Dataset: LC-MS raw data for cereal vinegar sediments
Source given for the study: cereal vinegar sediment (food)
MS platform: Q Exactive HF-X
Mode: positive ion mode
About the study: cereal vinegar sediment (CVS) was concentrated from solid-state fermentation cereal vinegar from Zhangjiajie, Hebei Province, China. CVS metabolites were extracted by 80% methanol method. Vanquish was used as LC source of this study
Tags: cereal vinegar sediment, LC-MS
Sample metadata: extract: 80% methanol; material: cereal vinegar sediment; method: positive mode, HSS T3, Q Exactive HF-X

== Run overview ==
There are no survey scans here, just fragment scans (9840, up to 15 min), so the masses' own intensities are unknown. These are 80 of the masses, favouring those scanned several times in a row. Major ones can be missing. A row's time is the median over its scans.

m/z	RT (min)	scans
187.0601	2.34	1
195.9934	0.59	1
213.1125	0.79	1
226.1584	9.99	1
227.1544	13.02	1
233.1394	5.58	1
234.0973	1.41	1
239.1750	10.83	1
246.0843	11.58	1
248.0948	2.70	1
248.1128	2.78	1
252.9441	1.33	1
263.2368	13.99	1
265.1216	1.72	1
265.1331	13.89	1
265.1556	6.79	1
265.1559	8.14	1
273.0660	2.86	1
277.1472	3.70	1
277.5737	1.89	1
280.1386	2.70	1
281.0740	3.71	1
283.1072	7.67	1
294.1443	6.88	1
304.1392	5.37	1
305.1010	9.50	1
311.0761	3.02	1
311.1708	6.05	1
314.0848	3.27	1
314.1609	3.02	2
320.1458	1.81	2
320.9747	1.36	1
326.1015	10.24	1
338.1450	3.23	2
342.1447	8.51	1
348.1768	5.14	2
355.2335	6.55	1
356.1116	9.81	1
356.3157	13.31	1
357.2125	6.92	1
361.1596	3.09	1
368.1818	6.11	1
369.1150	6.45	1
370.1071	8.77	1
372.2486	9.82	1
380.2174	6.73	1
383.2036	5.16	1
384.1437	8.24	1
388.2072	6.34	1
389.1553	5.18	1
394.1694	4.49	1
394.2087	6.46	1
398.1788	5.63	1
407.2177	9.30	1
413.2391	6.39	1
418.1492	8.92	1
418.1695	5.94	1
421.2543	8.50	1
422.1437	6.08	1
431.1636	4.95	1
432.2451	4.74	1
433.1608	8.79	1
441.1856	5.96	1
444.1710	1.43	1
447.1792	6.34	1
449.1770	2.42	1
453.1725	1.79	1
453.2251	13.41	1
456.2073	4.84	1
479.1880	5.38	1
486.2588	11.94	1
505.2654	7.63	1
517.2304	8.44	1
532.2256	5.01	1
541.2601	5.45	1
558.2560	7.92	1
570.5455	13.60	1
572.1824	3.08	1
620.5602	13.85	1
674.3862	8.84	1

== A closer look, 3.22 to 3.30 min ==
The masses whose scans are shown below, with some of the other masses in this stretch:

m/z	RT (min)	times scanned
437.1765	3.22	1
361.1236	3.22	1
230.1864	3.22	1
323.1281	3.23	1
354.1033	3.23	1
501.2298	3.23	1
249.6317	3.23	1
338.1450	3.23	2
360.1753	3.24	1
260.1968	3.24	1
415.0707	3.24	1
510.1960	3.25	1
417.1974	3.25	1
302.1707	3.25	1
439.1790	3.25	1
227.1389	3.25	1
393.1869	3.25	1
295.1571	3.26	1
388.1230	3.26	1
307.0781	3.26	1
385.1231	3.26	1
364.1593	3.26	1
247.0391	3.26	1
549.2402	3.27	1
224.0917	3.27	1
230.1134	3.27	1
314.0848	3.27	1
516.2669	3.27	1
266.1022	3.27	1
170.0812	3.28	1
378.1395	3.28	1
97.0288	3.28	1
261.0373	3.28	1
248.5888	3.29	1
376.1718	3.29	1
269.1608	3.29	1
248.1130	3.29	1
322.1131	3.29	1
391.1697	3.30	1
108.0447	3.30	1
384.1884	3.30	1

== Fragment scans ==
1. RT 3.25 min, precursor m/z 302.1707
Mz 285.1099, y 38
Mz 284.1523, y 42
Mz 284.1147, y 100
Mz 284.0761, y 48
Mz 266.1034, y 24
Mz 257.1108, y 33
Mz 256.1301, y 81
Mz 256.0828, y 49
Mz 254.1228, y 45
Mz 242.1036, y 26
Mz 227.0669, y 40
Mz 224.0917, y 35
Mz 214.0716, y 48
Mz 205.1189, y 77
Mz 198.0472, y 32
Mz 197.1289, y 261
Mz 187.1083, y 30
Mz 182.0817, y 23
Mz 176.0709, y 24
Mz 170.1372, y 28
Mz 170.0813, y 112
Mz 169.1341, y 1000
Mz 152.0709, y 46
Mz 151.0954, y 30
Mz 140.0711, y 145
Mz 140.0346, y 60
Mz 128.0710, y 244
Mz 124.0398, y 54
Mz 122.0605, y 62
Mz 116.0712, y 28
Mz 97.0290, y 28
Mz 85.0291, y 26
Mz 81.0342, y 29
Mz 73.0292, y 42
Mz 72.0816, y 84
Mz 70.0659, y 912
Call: Tentatively Pro-Val-Ser, CC(C)C(NC(=O)C1CCCN1)C(=O)NC(CO)C(=O)O or a related isomer (C13H23N3O5, [M+H]+). Estimated probability 0.51.
Peak assignments: m/z 256.1301 C11H18N3O4+; m/z 214.0716 C9H12NO5+; m/z 205.1189 C8H17N2O4+; m/z 197.1289 C10H17N2O2+; m/z 170.0813 C8H12NO3+; m/z 169.1341 C9H17N2O+; m/z 152.0709 C8H10NO2+; m/z 140.0711 C7H10NO2+; m/z 140.0346 C6H6NO3+; m/z 128.0710 C6H10NO2+; m/z 124.0398 C6H6NO2+; m/z 122.0605 C7H8NO+; m/z 73.0292 C3H5O2+; m/z 72.0816 C4H10N+; m/z 70.0659 C4H8N+
Chance of each structure for C13H23N3O5 [M+H]+: Pro-Val-Ser, CC(C)C(NC(=O)C1CCCN1)C(=O)NC(CO)C(=O)O, p=0.37; not listed, p=0.63

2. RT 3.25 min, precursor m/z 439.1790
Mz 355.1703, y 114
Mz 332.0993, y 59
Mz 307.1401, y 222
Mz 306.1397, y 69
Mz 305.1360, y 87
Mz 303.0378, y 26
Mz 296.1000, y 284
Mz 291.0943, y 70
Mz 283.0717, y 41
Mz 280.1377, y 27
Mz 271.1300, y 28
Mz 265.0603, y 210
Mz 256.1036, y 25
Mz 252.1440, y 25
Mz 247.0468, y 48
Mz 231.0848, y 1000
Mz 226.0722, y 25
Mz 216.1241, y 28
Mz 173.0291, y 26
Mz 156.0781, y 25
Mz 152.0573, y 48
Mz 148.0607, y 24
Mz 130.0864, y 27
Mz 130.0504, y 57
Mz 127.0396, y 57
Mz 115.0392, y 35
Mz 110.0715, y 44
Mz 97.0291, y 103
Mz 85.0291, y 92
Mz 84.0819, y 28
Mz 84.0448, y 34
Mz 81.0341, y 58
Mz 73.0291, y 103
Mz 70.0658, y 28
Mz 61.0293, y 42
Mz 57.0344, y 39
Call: Tentative composition C16H32NaO12+. This ion alone may not settle the call. Estimated probability 0.61.
Peak assignments: m/z 307.1401 C13H23O8+; m/z 291.0943 C8H19O11+; m/z 231.0848 C8H16NaO6+; m/z 127.0396 C6H7O3+; m/z 97.0291 C5H5O2+; m/z 85.0291 C4H5O2+; m/z 81.0341 C5H5O+; m/z 73.0291 C3H5O2+; m/z 61.0293 C2H5O2+

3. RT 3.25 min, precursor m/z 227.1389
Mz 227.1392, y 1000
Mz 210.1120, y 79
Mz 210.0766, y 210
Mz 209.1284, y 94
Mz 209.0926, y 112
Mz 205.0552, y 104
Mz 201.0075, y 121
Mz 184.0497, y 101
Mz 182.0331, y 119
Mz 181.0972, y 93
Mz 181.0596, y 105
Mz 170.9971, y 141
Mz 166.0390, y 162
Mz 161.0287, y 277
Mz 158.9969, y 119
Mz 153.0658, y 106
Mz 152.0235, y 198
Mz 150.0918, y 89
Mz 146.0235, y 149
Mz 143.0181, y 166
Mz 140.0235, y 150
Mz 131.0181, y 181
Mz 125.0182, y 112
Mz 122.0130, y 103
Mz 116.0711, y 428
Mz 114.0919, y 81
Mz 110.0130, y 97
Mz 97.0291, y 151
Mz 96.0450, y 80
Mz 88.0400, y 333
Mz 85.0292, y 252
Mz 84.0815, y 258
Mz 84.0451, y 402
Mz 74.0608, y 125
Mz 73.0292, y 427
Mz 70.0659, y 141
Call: C11H19N2O3+; most likely C11H18N2O3 as [M+H]+. No structure assigned.

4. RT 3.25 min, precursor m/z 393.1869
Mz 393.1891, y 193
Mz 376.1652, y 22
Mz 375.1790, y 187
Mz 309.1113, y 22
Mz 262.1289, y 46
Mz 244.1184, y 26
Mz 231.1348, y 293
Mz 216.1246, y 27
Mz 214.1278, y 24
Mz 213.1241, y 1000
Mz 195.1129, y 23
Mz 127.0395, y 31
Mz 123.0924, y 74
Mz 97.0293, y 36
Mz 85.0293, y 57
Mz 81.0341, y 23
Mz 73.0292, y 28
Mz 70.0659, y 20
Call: C16H29N2O9+; most likely C16H28N2O9 as [M+H]+. No structure assigned. Estimated probability 0.84.
Peak assignments: m/z 393.1891 C16H29N2O9+ (precursor); m/z 375.1790 C16H27N2O8+; m/z 262.1289 C11H20NO6+; m/z 231.1348 C10H19N2O4+; m/z 213.1241 C10H17N2O3+; m/z 123.0924 C7H11N2+; m/z 85.0293 C4H5O2+

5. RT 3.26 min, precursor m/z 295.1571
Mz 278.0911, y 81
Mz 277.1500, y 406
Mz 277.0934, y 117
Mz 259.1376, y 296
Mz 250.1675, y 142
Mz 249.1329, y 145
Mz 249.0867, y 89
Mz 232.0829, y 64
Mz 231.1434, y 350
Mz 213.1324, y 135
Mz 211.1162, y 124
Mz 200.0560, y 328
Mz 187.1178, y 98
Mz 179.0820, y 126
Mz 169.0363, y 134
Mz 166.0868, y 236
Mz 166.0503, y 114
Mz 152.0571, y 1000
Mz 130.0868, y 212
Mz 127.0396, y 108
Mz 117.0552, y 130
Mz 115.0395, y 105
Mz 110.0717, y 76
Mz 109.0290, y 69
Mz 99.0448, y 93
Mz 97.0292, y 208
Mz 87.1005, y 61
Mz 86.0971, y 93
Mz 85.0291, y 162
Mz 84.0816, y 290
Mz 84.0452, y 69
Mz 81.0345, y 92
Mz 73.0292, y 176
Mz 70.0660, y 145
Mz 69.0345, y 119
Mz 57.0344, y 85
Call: Losses from the precursor: 2 H2O to 259.1376, CH2O2 + H2O to 231.1434. Small ions: 117.0552 C5H9O3+, 110.0717 C5H8N3+, 86.0971 C5H12N+, 85.0291 C4H5O2+, 84.0816 C5H10N+, 84.0452 C4H6NO+, 73.0292 C3H5O2+, 70.0660 C4H8N+. Commonly read as 84.0816 (lysine or pipecolate immonium), though other structures fit.

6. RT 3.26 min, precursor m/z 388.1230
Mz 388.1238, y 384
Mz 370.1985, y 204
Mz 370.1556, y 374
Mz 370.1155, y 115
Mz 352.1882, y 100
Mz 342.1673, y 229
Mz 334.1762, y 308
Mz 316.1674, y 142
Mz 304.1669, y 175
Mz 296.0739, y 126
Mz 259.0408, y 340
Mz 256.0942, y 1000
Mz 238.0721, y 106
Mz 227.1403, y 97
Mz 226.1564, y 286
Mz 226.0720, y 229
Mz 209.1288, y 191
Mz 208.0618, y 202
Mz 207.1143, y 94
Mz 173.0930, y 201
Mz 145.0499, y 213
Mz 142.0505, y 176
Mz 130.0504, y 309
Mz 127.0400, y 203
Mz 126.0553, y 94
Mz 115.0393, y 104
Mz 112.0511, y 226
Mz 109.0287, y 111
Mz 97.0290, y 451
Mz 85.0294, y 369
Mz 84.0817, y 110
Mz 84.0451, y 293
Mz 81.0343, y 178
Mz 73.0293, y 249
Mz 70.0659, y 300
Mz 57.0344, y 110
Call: Losses from the precursor: C6H10O5 to 226.0720, C6H12O6 to 208.0618. Small ions: 173.0930 C7H13N2O3+, 142.0505 C6H8NO3+, 130.0504 C5H8NO3+, 127.0400 C6H7O3+, 126.0553 C6H8NO2+, 115.0393 C5H7O3+, 112.0511 C4H6N3O+, 109.0287 C6H5O2+, 97.0290 C5H5O2+, 84.0817 C5H10N+, 84.0451 C4H6NO+, 81.0343 C5H5O+, 73.0293 C3H5O2+, 70.0659 C4H8N+. Commonly read as 84.0451 (glutamate or glutamine fragment), 70.0659 (proline immonium), though other structures fit.

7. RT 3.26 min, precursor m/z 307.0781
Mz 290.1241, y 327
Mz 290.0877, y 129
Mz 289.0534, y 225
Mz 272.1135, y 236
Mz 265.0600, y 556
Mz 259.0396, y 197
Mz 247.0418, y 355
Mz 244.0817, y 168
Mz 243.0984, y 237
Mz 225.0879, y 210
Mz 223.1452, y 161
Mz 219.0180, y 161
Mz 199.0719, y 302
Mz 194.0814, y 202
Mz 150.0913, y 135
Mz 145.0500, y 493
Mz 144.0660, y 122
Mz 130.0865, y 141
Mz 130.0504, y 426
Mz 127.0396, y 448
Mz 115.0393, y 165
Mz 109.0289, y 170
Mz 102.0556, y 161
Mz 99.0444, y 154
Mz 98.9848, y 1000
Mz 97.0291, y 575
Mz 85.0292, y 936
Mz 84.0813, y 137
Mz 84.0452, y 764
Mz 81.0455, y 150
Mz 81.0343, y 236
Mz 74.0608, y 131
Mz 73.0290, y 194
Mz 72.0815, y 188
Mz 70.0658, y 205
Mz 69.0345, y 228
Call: Small ions: 145.0500 C6H9O4+, 144.0660 C6H10NO3+, 130.0504 C5H8NO3+, 127.0396 C6H7O3+, 115.0393 C5H7O3+, 109.0289 C6H5O2+, 102.0556 C4H8NO2+, 99.0444 C5H7O2+, 97.0291 C5H5O2+, 85.0292 C4H5O2+, 84.0813 C5H10N+, 84.0452 C4H6NO+, 81.0455 C4H5N2+, 81.0343 C5H5O+, 74.0608 C3H8NO+, 73.0290 C3H5O2+, 72.0815 C4H10N+, 70.0658 C4H8N+. Commonly read as 84.0452 (glutamate or glutamine fragment), 70.0658 (proline immonium), though other structures fit.

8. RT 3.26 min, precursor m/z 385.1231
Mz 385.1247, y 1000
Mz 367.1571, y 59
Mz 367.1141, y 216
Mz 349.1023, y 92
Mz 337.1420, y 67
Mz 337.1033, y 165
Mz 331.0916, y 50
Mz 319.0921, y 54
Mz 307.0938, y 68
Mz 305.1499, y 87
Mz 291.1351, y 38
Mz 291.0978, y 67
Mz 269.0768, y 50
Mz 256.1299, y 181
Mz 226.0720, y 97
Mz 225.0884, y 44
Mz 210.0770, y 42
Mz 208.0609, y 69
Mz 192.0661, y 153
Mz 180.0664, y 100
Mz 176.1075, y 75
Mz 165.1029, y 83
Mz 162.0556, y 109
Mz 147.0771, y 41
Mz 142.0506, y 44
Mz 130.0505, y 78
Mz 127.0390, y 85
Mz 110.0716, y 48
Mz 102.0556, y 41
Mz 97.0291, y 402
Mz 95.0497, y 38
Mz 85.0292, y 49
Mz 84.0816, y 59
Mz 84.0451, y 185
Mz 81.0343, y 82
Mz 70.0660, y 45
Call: Losses from the precursor: H2O to 367.1141. Small ions: 165.1029 C9H13N2O+, 147.0771 C5H11N2O3+, 142.0506 C6H8NO3+, 130.0505 C5H8NO3+, 110.0716 C5H8N3+, 102.0556 C4H8NO2+, 97.0291 C5H5O2+, 95.0497 C6H7O+, 85.0292 C4H5O2+, 84.0816 C5H10N+, 84.0451 C4H6NO+, 81.0343 C5H5O+. Commonly read as 84.0451 (glutamate or glutamine fragment), though other structures fit. Ranked ion formulas (unconfirmed): C10H22N6O8P+, score 0.19; C12H22KN6O6+, score 0.10.

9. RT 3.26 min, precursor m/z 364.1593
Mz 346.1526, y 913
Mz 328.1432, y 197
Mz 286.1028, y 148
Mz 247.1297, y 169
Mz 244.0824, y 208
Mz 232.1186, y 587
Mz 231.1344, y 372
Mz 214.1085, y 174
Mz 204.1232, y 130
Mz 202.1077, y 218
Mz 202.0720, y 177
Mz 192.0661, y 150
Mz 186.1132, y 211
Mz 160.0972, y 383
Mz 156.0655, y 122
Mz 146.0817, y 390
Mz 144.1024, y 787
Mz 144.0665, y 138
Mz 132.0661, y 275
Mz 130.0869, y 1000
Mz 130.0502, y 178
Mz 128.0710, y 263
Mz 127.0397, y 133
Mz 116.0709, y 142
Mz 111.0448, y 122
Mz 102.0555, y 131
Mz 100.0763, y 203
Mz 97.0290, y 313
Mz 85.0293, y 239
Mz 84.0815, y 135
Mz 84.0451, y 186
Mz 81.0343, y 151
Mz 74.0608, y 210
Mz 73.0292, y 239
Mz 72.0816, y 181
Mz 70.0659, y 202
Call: Losses from the precursor: C5H8O4 to 232.1186, C6H10O5 to 202.1077. Small ions: 160.0972 C7H14NO3+, 146.0817 C6H12NO3+, 144.1024 C7H14NO2+, 144.0665 C6H10NO3+, 132.0661 C5H10NO3+, 130.0869 C6H12NO2+, 130.0502 C5H8NO3+, 128.0710 C6H10NO2+, 127.0397 C6H7O3+, 116.0709 C5H10NO2+, 111.0448 C6H7O2+, 102.0555 C4H8NO2+, 100.0763 C5H10NO+, 97.0290 C5H5O2+, 85.0293 C4H5O2+, 84.0815 C5H10N+, 84.0451 C4H6NO+, 81.0343 C5H5O+, 74.0608 C3H8NO+, 73.0292 C3H5O2+, 72.0816 C4H10N+, 70.0659 C4H8N+. Commonly read as 84.0451 (glutamate or glutamine fragment), 70.0659 (proline immonium), though other structures fit.

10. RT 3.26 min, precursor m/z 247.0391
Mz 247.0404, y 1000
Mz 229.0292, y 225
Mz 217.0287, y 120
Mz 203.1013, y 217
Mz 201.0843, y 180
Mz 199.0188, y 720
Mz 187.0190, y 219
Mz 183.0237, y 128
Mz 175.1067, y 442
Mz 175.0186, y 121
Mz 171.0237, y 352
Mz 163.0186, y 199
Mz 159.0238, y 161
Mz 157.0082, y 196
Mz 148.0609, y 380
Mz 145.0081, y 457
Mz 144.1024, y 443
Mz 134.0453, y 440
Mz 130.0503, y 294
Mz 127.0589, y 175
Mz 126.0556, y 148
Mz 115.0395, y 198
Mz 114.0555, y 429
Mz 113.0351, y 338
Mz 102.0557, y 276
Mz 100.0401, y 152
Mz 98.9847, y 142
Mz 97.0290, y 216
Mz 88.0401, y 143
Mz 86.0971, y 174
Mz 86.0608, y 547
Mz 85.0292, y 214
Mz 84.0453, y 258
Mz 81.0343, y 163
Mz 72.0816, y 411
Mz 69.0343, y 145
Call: Tentative composition C8H11N2O5S+. Estimated probability 0.69.
Peak assignments: m/z 247.0404 C8H11N2O5S+ (precursor); m/z 229.0292 C8H9N2O4S+; m/z 217.0287 C7H9N2O4S+; m/z 199.0188 C7H7N2O3S+; m/z 187.0190 C6H7N2O3S+; m/z 183.0237 C7H7N2O2S+; m/z 175.0186 C5H7N2O3S+; m/z 171.0237 C6H7N2O2S+; m/z 163.0186 C4H7N2O3S+; m/z 159.0238 C5H7N2O2S+; m/z 157.0082 C5H5N2O2S+; m/z 148.0609 C5H10NO4+; m/z 145.0081 C4H5N2O2S+; m/z 134.0453 C4H8NO4+; m/z 130.0503 C5H8NO3+; m/z 127.0589 C7H11S+; m/z 126.0556 C6H8NO2+; m/z 115.0395 C5H7O3+; m/z 114.0555 C5H8NO2+; m/z 113.0351 C4H5N2O2+; m/z 102.0557 C4H8NO2+; m/z 100.0401 C4H6NO2+; m/z 97.0290 C5H5O2+; m/z 88.0401 C3H6NO2+; m/z 86.0608 C4H8NO+; m/z 85.0292 C4H5O2+; m/z 84.0453 C4H6NO+; m/z 81.0343 C5H5O+; m/z 69.0343 C4H5O+

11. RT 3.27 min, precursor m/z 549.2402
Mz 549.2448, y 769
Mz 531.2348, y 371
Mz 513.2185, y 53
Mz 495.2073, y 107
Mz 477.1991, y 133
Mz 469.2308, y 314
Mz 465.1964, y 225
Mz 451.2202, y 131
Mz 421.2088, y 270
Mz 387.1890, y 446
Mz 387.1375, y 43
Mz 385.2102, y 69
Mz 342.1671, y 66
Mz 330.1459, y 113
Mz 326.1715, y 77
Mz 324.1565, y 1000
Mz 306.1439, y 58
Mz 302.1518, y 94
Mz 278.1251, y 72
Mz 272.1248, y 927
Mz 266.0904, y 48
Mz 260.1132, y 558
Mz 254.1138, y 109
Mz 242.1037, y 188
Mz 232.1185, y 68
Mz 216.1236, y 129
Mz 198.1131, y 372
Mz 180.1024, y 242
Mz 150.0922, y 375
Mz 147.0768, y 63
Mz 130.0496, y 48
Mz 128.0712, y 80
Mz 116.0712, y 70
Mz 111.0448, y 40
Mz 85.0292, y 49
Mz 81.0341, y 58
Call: Losses from the precursor: C6H10O5 to 387.1890. Small ions: 150.0922 C9H12NO+, 147.0768 C5H11N2O3+, 128.0712 C6H10NO2+, 116.0712 C5H10NO2+, 81.0341 C5H5O+. Ranked ion formulas (unconfirmed): C22H37N4O12+, score 0.16.

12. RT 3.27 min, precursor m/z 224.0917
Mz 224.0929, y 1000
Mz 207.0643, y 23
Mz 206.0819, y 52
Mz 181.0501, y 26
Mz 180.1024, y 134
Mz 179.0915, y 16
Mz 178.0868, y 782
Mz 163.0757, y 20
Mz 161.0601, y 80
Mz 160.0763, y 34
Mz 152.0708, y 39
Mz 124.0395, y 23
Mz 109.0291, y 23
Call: The ion is C11H14NO4+. Estimated probability 1.00.
Peak assignments: m/z 224.0929 C11H14NO4+ (precursor); m/z 206.0819 C11H12NO3+; m/z 180.1024 C10H14NO2+; m/z 178.0868 C10H12NO2+; m/z 161.0601 C10H9O2+; m/z 160.0763 C10H10NO+; m/z 152.0708 C8H10NO2+

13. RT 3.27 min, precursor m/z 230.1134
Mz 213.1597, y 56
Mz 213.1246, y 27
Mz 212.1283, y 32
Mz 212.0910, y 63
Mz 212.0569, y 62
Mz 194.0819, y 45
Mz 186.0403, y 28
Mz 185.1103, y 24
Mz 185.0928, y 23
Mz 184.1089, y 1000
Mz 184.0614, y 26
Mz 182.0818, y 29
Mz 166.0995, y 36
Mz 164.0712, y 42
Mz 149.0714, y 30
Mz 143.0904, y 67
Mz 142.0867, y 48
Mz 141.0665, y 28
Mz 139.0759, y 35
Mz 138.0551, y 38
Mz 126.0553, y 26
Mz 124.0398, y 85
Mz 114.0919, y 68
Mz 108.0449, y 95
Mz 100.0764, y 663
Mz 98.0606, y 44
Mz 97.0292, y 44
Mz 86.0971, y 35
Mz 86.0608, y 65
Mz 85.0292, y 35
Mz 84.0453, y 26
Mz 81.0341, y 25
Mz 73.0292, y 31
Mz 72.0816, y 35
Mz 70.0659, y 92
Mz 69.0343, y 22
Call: The ion is C9H16N3O4+. Estimated probability 0.96.
Peak assignments: m/z 184.1089 C8H14N3O2+; m/z 142.0867 C7H12NO2+; m/z 124.0398 C6H6NO2+; m/z 114.0919 C6H12NO+; m/z 108.0449 C6H6NO+; m/z 100.0764 C5H10NO+; m/z 98.0606 C5H8NO+; m/z 97.0292 C5H5O2+; m/z 86.0608 C4H8NO+; m/z 70.0659 C4H8N+

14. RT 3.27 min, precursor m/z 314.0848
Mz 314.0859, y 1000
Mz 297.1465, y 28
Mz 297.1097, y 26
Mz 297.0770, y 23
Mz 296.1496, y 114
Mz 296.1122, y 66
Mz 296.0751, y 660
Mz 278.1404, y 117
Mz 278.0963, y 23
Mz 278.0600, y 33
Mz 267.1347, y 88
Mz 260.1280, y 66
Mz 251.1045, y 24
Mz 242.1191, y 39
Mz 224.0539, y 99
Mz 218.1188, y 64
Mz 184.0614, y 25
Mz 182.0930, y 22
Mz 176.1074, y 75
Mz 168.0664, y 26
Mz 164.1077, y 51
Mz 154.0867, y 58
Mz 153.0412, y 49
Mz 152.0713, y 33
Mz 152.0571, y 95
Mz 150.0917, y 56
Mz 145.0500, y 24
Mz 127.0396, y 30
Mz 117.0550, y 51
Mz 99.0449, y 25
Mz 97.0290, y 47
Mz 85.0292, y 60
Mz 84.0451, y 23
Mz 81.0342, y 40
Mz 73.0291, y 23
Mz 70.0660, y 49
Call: The ion is C11H17NNaO8+. This ion alone may not settle the call. Estimated probability 0.93.
Peak assignments: m/z 314.0859 C11H17NNaO8+ (precursor); m/z 296.0751 C11H15NNaO7+; m/z 224.0539 C8H11NNaO5+; m/z 154.0867 C8H12NO2+; m/z 152.0713 C8H10NO2+; m/z 150.0917 C9H12NO+; m/z 127.0396 C6H7O3+; m/z 117.0550 C5H9O3+; m/z 97.0290 C5H5O2+; m/z 85.0292 C4H5O2+; m/z 81.0342 C5H5O+; m/z 70.0660 C4H8N+

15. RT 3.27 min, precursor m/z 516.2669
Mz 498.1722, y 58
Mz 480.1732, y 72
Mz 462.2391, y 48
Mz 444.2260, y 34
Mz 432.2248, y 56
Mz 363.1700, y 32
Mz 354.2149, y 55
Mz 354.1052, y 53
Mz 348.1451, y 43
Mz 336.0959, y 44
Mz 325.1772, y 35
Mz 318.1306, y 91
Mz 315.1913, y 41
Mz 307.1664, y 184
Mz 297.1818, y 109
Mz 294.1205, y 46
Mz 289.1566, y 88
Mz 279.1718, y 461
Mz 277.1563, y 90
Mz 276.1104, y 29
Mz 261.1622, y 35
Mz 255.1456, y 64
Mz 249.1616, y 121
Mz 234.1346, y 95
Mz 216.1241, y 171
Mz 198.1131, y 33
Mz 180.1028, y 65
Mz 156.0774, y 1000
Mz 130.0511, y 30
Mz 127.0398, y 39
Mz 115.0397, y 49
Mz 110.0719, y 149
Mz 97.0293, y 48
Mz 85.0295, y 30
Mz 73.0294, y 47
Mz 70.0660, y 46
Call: Small ions: 156.0774 C6H10N3O2+, 110.0719 C5H8N3+.

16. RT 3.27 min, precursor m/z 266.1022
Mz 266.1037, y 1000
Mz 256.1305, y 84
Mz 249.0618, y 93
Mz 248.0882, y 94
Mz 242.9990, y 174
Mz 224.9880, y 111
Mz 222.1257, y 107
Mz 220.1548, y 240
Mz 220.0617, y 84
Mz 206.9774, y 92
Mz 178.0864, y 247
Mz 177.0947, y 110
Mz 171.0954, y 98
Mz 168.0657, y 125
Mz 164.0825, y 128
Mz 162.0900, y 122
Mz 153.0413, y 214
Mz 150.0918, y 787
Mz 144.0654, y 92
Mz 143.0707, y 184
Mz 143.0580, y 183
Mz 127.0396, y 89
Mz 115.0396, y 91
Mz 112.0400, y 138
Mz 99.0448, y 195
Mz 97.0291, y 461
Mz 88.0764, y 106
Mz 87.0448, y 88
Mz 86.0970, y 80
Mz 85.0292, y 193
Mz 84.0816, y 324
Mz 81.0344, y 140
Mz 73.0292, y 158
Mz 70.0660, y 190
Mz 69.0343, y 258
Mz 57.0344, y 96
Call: Tentative composition C13H16NO5+. A better scan would help confirm this. Estimated probability 0.80.
Peak assignments: m/z 266.1037 C13H16NO5+ (precursor); m/z 220.0617 C11H10NO4+; m/z 178.0864 C10H12NO2+; m/z 168.0657 C8H10NO3+; m/z 150.0918 C9H12NO+; m/z 144.0654 C6H10NO3+; m/z 143.0707 C7H11O3+; m/z 127.0396 C6H7O3+; m/z 115.0396 C5H7O3+; m/z 112.0400 C5H6NO2+; m/z 99.0448 C5H7O2+; m/z 97.0291 C5H5O2+; m/z 88.0764 C4H10NO+; m/z 87.0448 C4H7O2+; m/z 86.0970 C5H12N+; m/z 85.0292 C4H5O2+; m/z 84.0816 C5H10N+; m/z 81.0344 C5H5O+; m/z 73.0292 C3H5O2+; m/z 70.0660 C4H8N+; m/z 69.0343 C4H5O+; m/z 57.0344 C3H5O+

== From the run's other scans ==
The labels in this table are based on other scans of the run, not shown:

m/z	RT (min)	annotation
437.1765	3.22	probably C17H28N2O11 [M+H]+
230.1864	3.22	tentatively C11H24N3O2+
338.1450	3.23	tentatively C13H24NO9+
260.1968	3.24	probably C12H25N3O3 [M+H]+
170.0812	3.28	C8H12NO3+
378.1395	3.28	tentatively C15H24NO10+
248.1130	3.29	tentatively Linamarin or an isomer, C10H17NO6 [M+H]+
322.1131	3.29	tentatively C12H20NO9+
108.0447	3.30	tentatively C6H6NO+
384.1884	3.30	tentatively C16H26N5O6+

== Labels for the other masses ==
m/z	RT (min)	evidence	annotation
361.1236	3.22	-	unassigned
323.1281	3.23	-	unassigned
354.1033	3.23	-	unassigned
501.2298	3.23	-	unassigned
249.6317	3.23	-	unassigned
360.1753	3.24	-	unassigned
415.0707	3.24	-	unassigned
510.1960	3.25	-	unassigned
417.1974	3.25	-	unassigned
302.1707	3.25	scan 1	tentatively Pro-Val-Ser or an isomer, C13H23N3O5 [M+H]+
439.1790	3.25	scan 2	tentatively C16H32NaO12+
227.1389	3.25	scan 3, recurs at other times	probably C11H18N2O3 [M+H]+ (perhaps background, or a peak's tail)
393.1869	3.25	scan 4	probably C16H28N2O9 [M+H]+
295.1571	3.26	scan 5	unassigned
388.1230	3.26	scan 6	unassigned
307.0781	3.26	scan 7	unassigned
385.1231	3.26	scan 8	unassigned
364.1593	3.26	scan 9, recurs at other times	unassigned (perhaps background, or a peak's tail)
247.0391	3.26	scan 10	tentatively C8H11N2O5S+
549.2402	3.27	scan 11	unassigned
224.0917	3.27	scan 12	C11H14NO4+
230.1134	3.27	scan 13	C9H16N3O4+
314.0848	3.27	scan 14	probably C11H17NNaO8+
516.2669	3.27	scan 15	unassigned
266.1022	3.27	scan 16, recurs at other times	tentatively C13H16NO5+ (perhaps background, or a peak's tail)
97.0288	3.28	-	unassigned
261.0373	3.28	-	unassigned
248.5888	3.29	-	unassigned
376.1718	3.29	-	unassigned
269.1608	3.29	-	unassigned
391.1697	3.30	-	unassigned